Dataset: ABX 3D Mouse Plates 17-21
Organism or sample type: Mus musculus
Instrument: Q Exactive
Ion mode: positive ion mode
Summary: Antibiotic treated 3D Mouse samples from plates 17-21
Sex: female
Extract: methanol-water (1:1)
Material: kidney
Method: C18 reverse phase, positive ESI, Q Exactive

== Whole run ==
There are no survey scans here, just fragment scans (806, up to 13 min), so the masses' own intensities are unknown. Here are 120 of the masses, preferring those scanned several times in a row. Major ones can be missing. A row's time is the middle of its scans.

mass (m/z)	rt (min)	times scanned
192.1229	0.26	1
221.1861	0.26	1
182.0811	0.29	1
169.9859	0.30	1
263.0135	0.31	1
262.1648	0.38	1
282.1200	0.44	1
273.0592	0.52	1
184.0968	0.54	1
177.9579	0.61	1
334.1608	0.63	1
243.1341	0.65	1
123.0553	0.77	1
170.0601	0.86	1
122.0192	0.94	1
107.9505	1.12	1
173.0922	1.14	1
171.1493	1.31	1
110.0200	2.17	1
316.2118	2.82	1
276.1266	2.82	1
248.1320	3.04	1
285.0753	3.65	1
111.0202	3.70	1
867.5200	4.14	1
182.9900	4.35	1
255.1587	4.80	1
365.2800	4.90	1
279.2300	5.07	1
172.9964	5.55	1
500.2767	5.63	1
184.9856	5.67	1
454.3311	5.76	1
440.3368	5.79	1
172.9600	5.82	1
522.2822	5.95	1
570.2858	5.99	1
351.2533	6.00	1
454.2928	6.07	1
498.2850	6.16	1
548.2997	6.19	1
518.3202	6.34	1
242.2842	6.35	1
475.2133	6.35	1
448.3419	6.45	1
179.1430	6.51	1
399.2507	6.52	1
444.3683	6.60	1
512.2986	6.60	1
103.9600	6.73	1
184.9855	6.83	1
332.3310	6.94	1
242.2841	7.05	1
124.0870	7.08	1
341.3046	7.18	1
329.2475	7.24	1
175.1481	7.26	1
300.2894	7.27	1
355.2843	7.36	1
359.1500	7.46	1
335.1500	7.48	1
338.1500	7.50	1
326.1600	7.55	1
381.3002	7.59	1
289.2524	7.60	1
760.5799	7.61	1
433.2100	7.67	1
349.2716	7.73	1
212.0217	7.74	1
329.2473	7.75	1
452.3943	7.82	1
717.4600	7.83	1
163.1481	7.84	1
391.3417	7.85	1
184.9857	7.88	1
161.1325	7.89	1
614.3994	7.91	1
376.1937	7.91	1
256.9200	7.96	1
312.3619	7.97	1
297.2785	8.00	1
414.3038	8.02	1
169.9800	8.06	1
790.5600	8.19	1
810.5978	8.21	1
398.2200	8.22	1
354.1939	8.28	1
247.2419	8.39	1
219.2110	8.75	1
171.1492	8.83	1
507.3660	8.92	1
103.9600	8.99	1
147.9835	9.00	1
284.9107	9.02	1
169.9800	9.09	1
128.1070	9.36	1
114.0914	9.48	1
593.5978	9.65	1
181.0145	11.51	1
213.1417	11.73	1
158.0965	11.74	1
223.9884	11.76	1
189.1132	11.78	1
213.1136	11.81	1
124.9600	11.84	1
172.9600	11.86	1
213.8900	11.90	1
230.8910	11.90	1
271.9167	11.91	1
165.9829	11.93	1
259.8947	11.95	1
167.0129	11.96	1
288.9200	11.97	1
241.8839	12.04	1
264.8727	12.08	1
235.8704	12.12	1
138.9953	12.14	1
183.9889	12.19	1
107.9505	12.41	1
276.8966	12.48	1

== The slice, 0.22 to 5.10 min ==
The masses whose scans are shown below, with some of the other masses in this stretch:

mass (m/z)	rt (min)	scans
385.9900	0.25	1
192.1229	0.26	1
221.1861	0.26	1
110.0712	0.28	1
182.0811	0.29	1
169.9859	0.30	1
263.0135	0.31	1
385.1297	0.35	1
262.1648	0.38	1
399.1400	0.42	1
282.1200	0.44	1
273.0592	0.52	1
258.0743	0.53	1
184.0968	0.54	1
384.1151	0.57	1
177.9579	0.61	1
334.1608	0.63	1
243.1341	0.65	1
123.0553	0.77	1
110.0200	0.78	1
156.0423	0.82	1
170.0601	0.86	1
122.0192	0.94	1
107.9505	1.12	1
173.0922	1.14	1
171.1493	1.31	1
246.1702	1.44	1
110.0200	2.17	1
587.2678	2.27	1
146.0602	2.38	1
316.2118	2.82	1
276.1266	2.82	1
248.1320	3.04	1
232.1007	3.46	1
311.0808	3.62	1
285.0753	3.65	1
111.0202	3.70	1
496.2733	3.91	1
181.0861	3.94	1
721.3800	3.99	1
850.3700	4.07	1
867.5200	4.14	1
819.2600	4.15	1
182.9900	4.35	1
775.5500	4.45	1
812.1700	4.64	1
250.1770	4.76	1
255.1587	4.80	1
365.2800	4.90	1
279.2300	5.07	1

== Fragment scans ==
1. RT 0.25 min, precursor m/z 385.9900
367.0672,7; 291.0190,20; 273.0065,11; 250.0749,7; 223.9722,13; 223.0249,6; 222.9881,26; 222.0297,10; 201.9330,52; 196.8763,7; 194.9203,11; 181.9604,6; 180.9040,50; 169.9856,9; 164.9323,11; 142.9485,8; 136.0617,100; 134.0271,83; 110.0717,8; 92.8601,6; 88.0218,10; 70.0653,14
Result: Fragments with one fitting formula: 136.0617 C5H6N5+, 110.0717 C5H8N3+, 70.0653 C4H8N+.

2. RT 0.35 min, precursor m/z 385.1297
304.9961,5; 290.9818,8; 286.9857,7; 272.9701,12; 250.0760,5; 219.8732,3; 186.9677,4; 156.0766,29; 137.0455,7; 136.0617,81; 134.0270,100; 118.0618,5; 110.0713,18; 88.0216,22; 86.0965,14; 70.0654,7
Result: [M+H]+ of C14H20N6O5S, probably S-adenosylhomocysteine, Nc1ncnc2c1ncn2C1OC(CSCCC(N)C(=O)O)C(O)C1O. Estimated probability 0.87. Likely class: 5'-deoxyribonucleosides.
Peak assignments:
250.0760 C10H12N5OS+
156.0766 C6H10N3O2+
137.0455 C5H5N4O+
136.0617 C5H6N5+ protonated adenine
134.0270 C4H8NO2S+ from *SCCC(N)C(=O)O
118.0618 C3H8N3O2+
110.0713 C5H8N3+
88.0216 C3H6NS+
86.0965 C5H12N+
70.0654 C4H8N+
Structure candidates for C14H20N6O5S [M+H]+, most likely first:
0.87 S-adenosylhomocysteine, Nc1ncnc2c1ncn2C1OC(CSCCC(N)C(=O)O)C(O)C1O
0.13 other

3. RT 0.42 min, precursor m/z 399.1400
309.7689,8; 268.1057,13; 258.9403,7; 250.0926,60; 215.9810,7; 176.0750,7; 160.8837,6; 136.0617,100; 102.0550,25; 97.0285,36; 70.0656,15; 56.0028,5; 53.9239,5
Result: Fragments with one fitting formula: 136.0617 C5H6N5+, 102.0550 C4H8NO2+, 97.0285 C5H5O2+, 70.0656 C4H8N+.

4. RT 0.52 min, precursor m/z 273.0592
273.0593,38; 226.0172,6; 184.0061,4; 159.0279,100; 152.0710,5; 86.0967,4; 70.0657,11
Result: Likely formula C10H10N4O4 ([M+Na]+, ion C10H10N4NaO4+). Estimated probability 0.80.
Peak assignments:
273.0593 C10H10N4NaO4+ (precursor)
159.0279 C5H4N4NaO+
152.0710 C8H10NO2+
70.0657 C4H8N+
Structure candidates for C10H10N4O4 [M+Na]+, most likely first:
0.09 O=c1[nH]cnc2c1ncn2C1OC(CO)C2OC21
0.03 O=c1[nH]cnc2c1ncn2C1OC(CO)=CC1O
0.88 other

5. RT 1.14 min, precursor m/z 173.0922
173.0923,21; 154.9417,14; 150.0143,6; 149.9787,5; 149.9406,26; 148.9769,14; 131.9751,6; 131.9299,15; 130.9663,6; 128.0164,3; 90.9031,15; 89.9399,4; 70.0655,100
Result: Likely formula C7H12N2O3 ([M+H]+, ion C7H13N2O3+). Estimated probability 0.90. Likely class: Carboxylic acids and derivatives. A better scan would help confirm this.
Peak assignments:
173.0923 C7H13N2O3+ (precursor)
70.0655 C4H8N+
Structure candidates for C7H12N2O3 [M+H]+, most likely first:
0.30 H-pro-gly-oh, O=C(O)CNC(=O)C1CCCN1
0.70 other

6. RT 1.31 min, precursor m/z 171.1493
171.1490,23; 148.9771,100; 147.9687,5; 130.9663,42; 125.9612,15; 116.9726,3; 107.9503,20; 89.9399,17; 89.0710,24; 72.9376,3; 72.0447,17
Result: Ion formula probably C9H19N2O+. Much of the strong signal is not assigned to this ion.

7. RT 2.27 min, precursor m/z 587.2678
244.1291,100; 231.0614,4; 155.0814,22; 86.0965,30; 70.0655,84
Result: Ion formula probably C24H39N6O11+. Estimated probability 0.65.
Peak assignments:
244.1291 C10H18N3O4+
231.0614 C8H11N2O6+
155.0814 C7H11N2O2+
86.0965 C5H12N+
70.0655 C4H8N+

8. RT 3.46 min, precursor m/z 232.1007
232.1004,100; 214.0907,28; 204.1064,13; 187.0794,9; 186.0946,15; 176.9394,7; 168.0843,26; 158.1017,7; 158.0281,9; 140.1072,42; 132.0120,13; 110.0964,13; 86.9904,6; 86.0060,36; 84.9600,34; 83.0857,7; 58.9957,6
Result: Ion formula probably C10H18NO3S+. Estimated probability 0.66.
Peak assignments:
232.1004 C10H18NO3S+ (precursor)
214.0907 C10H16NO2S+ (H2O lost)
187.0794 C9H15O2S+ (CH3NO lost)
186.0946 C9H16NOS+ (CH2O2 lost)
168.0843 C9H14NS+ (CH2O2 + H2O lost)
158.0281 C6H8NO2S+ (C4H10O lost)
140.1072 C8H14NO+ (C2H4O2S lost)
132.0120 C4H6NO2S+
110.0964 C7H12N+
86.9904 C3H3OS+
86.0060 C3H4NS+
83.0857 C6H11+
58.9957 C2H3S+
Structure candidates for C10H17NO3S [M+H]+, most likely first:
0.17 CCCCCC(=O)C1NC(C(=O)O)CS1 (in silico)
0.83 other

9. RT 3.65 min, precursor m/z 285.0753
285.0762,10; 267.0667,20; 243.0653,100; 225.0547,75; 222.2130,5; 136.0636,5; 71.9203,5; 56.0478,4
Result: Ion formula probably C16H13O5+. Estimated probability 0.59.
Peak assignments:
285.0762 C16H13O5+ (precursor)
243.0653 C14H11O4+ (C2H2O lost)
225.0547 C14H9O3+ (C2H4O2 lost)

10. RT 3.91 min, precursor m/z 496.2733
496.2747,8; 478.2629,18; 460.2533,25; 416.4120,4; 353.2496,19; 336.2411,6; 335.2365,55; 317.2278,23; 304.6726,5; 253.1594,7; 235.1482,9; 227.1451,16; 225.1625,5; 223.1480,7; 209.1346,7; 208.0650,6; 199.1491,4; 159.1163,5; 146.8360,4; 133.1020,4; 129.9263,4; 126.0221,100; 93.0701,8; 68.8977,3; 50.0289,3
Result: Tentatively 7-oxo-taurodeoxycholate, CC(CCC(=O)NCCS(=O)(=O)O)C1CCC2C3C(=O)CC4CC(O)CCC4(C)C3CC(O)C12C or a related isomer (C26H43NO7S, [M+H-H2O]+). Estimated probability 0.52. Likely class: Steroids and steroid derivatives.
Peak assignments:
496.2747 C26H42NO6S+ (precursor)
478.2629 C26H40NO5S+ (H2O lost)
460.2533 C26H38NO4S+ (2 H2O lost)
335.2365 C24H31O+
253.1594 C18H21O+
235.1482 C18H19+
223.1480 C17H19+
199.1491 C15H19+
159.1163 C12H15+
133.1020 C10H13+
126.0221 C2H8NO3S+
93.0701 C7H9+
Structure candidates, most likely first:
0.28 7-oxo-taurodeoxycholate, CC(CCC(=O)NCCS(=O)(=O)O)C1CCC2C3C(=O)CC4CC(O)CCC4(C)C3CC(O)C12C as [M+H-H2O]+
0.09 CC(CCC(=O)NCCS(=O)(=O)O)C1CCC2C3=CCC4CC(O)CCC4(C)C3CC(=O)C21C as [M+H]+ (in silico)
0.63 other

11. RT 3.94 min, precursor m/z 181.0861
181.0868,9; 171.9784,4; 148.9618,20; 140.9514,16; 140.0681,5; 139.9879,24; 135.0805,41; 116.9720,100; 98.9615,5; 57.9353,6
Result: Ion formula probably C10H13O3+. Much of the strong signal is not assigned to this ion.

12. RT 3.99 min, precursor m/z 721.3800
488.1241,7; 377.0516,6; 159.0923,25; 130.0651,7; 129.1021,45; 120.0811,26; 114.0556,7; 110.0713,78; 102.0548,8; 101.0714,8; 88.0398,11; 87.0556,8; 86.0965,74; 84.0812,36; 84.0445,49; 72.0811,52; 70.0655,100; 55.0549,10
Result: Fragments with one fitting formula: 159.0923 C10H11N2+, 130.0651 C9H8N+, 129.1021 C6H13N2O+, 120.0811 C8H10N+, 110.0713 C5H8N3+, 102.0548 C4H8NO2+, 101.0714 C4H9N2O+, 88.0398 C3H6NO2+, 87.0556 C3H7N2O+, 86.0965 C5H12N+, 84.0812 C5H10N+, 84.0445 C4H6NO+, 72.0811 C4H10N+, 70.0655 C4H8N+.

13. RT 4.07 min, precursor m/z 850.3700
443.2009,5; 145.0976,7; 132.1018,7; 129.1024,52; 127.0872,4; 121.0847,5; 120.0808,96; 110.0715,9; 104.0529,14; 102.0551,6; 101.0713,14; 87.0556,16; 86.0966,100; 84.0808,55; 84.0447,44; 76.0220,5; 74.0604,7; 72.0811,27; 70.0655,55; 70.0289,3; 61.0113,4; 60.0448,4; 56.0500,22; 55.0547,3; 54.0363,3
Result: Fragments with one fitting formula: 145.0976 C6H13N2O2+, 132.1018 C6H14NO2+, 129.1024 C6H13N2O+, 120.0808 C8H10N+, 110.0715 C5H8N3+, 102.0551 C4H8NO2+, 101.0713 C4H9N2O+, 87.0556 C3H7N2O+, 86.0966 C5H12N+, 84.0808 C5H10N+, 84.0447 C4H6NO+, 74.0604 C3H8NO+, 72.0811 C4H10N+, 70.0655 C4H8N+, 56.0500 C3H6N+.

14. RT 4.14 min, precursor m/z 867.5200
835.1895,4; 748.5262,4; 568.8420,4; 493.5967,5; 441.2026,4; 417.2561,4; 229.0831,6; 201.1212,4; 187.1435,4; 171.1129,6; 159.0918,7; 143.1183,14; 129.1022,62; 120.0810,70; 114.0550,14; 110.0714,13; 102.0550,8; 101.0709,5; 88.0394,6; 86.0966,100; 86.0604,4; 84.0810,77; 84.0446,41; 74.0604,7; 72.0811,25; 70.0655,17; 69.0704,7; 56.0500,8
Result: Fragments with one fitting formula: 171.1129 C8H15N2O2+, 159.0918 C10H11N2+, 143.1183 C7H15N2O+, 129.1022 C6H13N2O+, 120.0810 C8H10N+, 114.0550 C5H8NO2+, 110.0714 C5H8N3+, 102.0550 C4H8NO2+, 101.0709 C4H9N2O+, 88.0394 C3H6NO2+, 86.0966 C5H12N+, 84.0810 C5H10N+, 84.0446 C4H6NO+, 74.0604 C3H8NO+, 72.0811 C4H10N+, 70.0655 C4H8N+, 69.0704 C5H9+, 56.0500 C3H6N+.

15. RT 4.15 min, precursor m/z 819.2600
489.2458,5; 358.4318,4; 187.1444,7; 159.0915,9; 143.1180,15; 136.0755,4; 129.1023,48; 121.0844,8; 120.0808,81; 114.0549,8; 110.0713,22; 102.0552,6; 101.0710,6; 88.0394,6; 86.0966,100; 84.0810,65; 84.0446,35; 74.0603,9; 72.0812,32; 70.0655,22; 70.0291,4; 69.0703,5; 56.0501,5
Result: Fragments with one fitting formula: 159.0915 C10H11N2+, 143.1180 C7H15N2O+, 129.1023 C6H13N2O+, 120.0808 C8H10N+, 114.0549 C5H8NO2+, 110.0713 C5H8N3+, 102.0552 C4H8NO2+, 101.0710 C4H9N2O+, 88.0394 C3H6NO2+, 86.0966 C5H12N+, 84.0810 C5H10N+, 84.0446 C4H6NO+, 74.0603 C3H8NO+, 72.0812 C4H10N+, 70.0655 C4H8N+, 69.0703 C5H9+.

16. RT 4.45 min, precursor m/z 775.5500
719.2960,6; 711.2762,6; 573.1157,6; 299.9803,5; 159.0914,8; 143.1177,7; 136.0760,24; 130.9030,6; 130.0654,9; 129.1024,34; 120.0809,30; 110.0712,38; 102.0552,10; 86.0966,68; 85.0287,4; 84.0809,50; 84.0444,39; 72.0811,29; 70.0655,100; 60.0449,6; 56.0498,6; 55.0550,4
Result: Fragments with one fitting formula: 159.0914 C10H11N2+, 143.1177 C7H15N2O+, 136.0760 C8H10NO+, 130.0654 C9H8N+, 129.1024 C6H13N2O+, 120.0809 C8H10N+, 110.0712 C5H8N3+, 102.0552 C4H8NO2+, 86.0966 C5H12N+, 84.0809 C5H10N+, 84.0444 C4H6NO+, 72.0811 C4H10N+, 70.0655 C4H8N+, 60.0449 C2H6NO+, 56.0498 C3H6N+.

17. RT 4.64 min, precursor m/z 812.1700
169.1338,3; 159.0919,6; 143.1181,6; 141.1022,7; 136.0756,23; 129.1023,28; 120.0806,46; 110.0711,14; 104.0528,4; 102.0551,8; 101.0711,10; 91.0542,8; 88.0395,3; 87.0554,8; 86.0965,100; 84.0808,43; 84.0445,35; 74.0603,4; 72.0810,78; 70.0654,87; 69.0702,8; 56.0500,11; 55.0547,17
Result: Fragments with one fitting formula: 159.0919 C10H11N2+, 143.1181 C7H15N2O+, 141.1022 C7H13N2O+, 136.0756 C8H10NO+, 129.1023 C6H13N2O+, 120.0806 C8H10N+, 110.0711 C5H8N3+, 102.0551 C4H8NO2+, 101.0711 C4H9N2O+, 91.0542 C7H7+, 87.0554 C3H7N2O+, 86.0965 C5H12N+, 84.0808 C5H10N+, 84.0445 C4H6NO+, 72.0810 C4H10N+, 70.0654 C4H8N+, 69.0702 C5H9+, 56.0500 C3H6N+, 55.0547 C4H7+.

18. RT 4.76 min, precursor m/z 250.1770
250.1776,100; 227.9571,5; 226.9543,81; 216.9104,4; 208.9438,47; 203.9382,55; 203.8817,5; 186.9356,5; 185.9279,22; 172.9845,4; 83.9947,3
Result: Likely inorganic or metal-containing ion. Estimated probability 0.80.

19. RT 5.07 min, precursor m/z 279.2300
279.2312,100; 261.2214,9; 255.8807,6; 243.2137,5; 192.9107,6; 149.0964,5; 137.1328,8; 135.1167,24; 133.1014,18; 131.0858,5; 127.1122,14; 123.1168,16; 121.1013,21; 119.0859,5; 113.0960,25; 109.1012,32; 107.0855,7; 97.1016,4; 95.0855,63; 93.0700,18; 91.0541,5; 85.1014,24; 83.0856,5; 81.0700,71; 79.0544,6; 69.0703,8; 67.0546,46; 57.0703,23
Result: Fragments with one fitting formula: 135.1167 C10H15+, 127.1122 C8H15O+, 123.1168 C9H15+, 113.0960 C7H13O+, 109.1012 C8H13+, 107.0855 C8H11+, 97.1016 C7H13+, 95.0855 C7H11+, 93.0700 C7H9+, 91.0541 C7H7+, 85.1014 C6H13+, 83.0856 C6H11+, 79.0544 C6H7+, 69.0703 C5H9+, 67.0546 C5H7+, 57.0703 C4H9+.

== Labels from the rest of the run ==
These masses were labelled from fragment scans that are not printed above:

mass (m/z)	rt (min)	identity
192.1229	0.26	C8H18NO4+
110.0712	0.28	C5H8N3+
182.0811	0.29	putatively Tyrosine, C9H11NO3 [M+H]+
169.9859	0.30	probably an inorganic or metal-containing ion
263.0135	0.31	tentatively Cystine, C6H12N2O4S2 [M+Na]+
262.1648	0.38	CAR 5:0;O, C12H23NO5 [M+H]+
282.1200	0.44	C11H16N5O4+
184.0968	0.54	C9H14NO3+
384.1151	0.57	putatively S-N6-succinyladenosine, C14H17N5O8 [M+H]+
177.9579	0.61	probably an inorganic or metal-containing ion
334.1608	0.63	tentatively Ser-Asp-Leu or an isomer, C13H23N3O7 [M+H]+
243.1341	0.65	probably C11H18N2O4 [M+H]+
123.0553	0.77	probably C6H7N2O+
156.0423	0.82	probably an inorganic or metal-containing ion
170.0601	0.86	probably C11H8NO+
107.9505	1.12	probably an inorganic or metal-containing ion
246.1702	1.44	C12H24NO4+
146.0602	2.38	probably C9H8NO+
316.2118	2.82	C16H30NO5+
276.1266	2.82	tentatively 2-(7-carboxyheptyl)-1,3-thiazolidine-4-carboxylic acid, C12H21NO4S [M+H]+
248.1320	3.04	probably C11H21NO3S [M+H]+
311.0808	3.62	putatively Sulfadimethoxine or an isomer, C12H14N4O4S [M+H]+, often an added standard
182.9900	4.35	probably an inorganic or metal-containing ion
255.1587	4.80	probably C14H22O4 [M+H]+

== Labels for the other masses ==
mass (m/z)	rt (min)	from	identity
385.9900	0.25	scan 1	no label
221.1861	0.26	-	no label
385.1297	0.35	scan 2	likely S-adenosylhomocysteine, C14H20N6O5S [M+H]+
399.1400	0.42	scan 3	no label
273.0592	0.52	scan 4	probably C10H10N4O4 [M+Na]+
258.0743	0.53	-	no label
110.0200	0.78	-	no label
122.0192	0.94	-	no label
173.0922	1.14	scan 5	probably C7H12N2O3 [M+H]+
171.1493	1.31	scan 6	tentatively C9H19N2O+ (the spectrum may be mixed)
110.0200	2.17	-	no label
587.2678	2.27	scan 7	tentatively C24H39N6O11+
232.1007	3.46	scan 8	tentatively C10H18NO3S+
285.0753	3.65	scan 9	tentatively C16H13O5+
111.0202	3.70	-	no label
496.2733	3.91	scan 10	tentatively 7-oxo-taurodeoxycholate or an isomer, C26H43NO7S [M+H-H2O]+
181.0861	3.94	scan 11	tentatively C10H13O3+ (the spectrum may be mixed)
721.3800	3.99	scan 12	no label
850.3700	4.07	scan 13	no label
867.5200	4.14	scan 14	no label
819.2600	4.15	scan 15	no label
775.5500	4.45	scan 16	no label
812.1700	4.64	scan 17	no label
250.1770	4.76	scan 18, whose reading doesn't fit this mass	no label
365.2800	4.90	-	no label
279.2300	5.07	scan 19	no label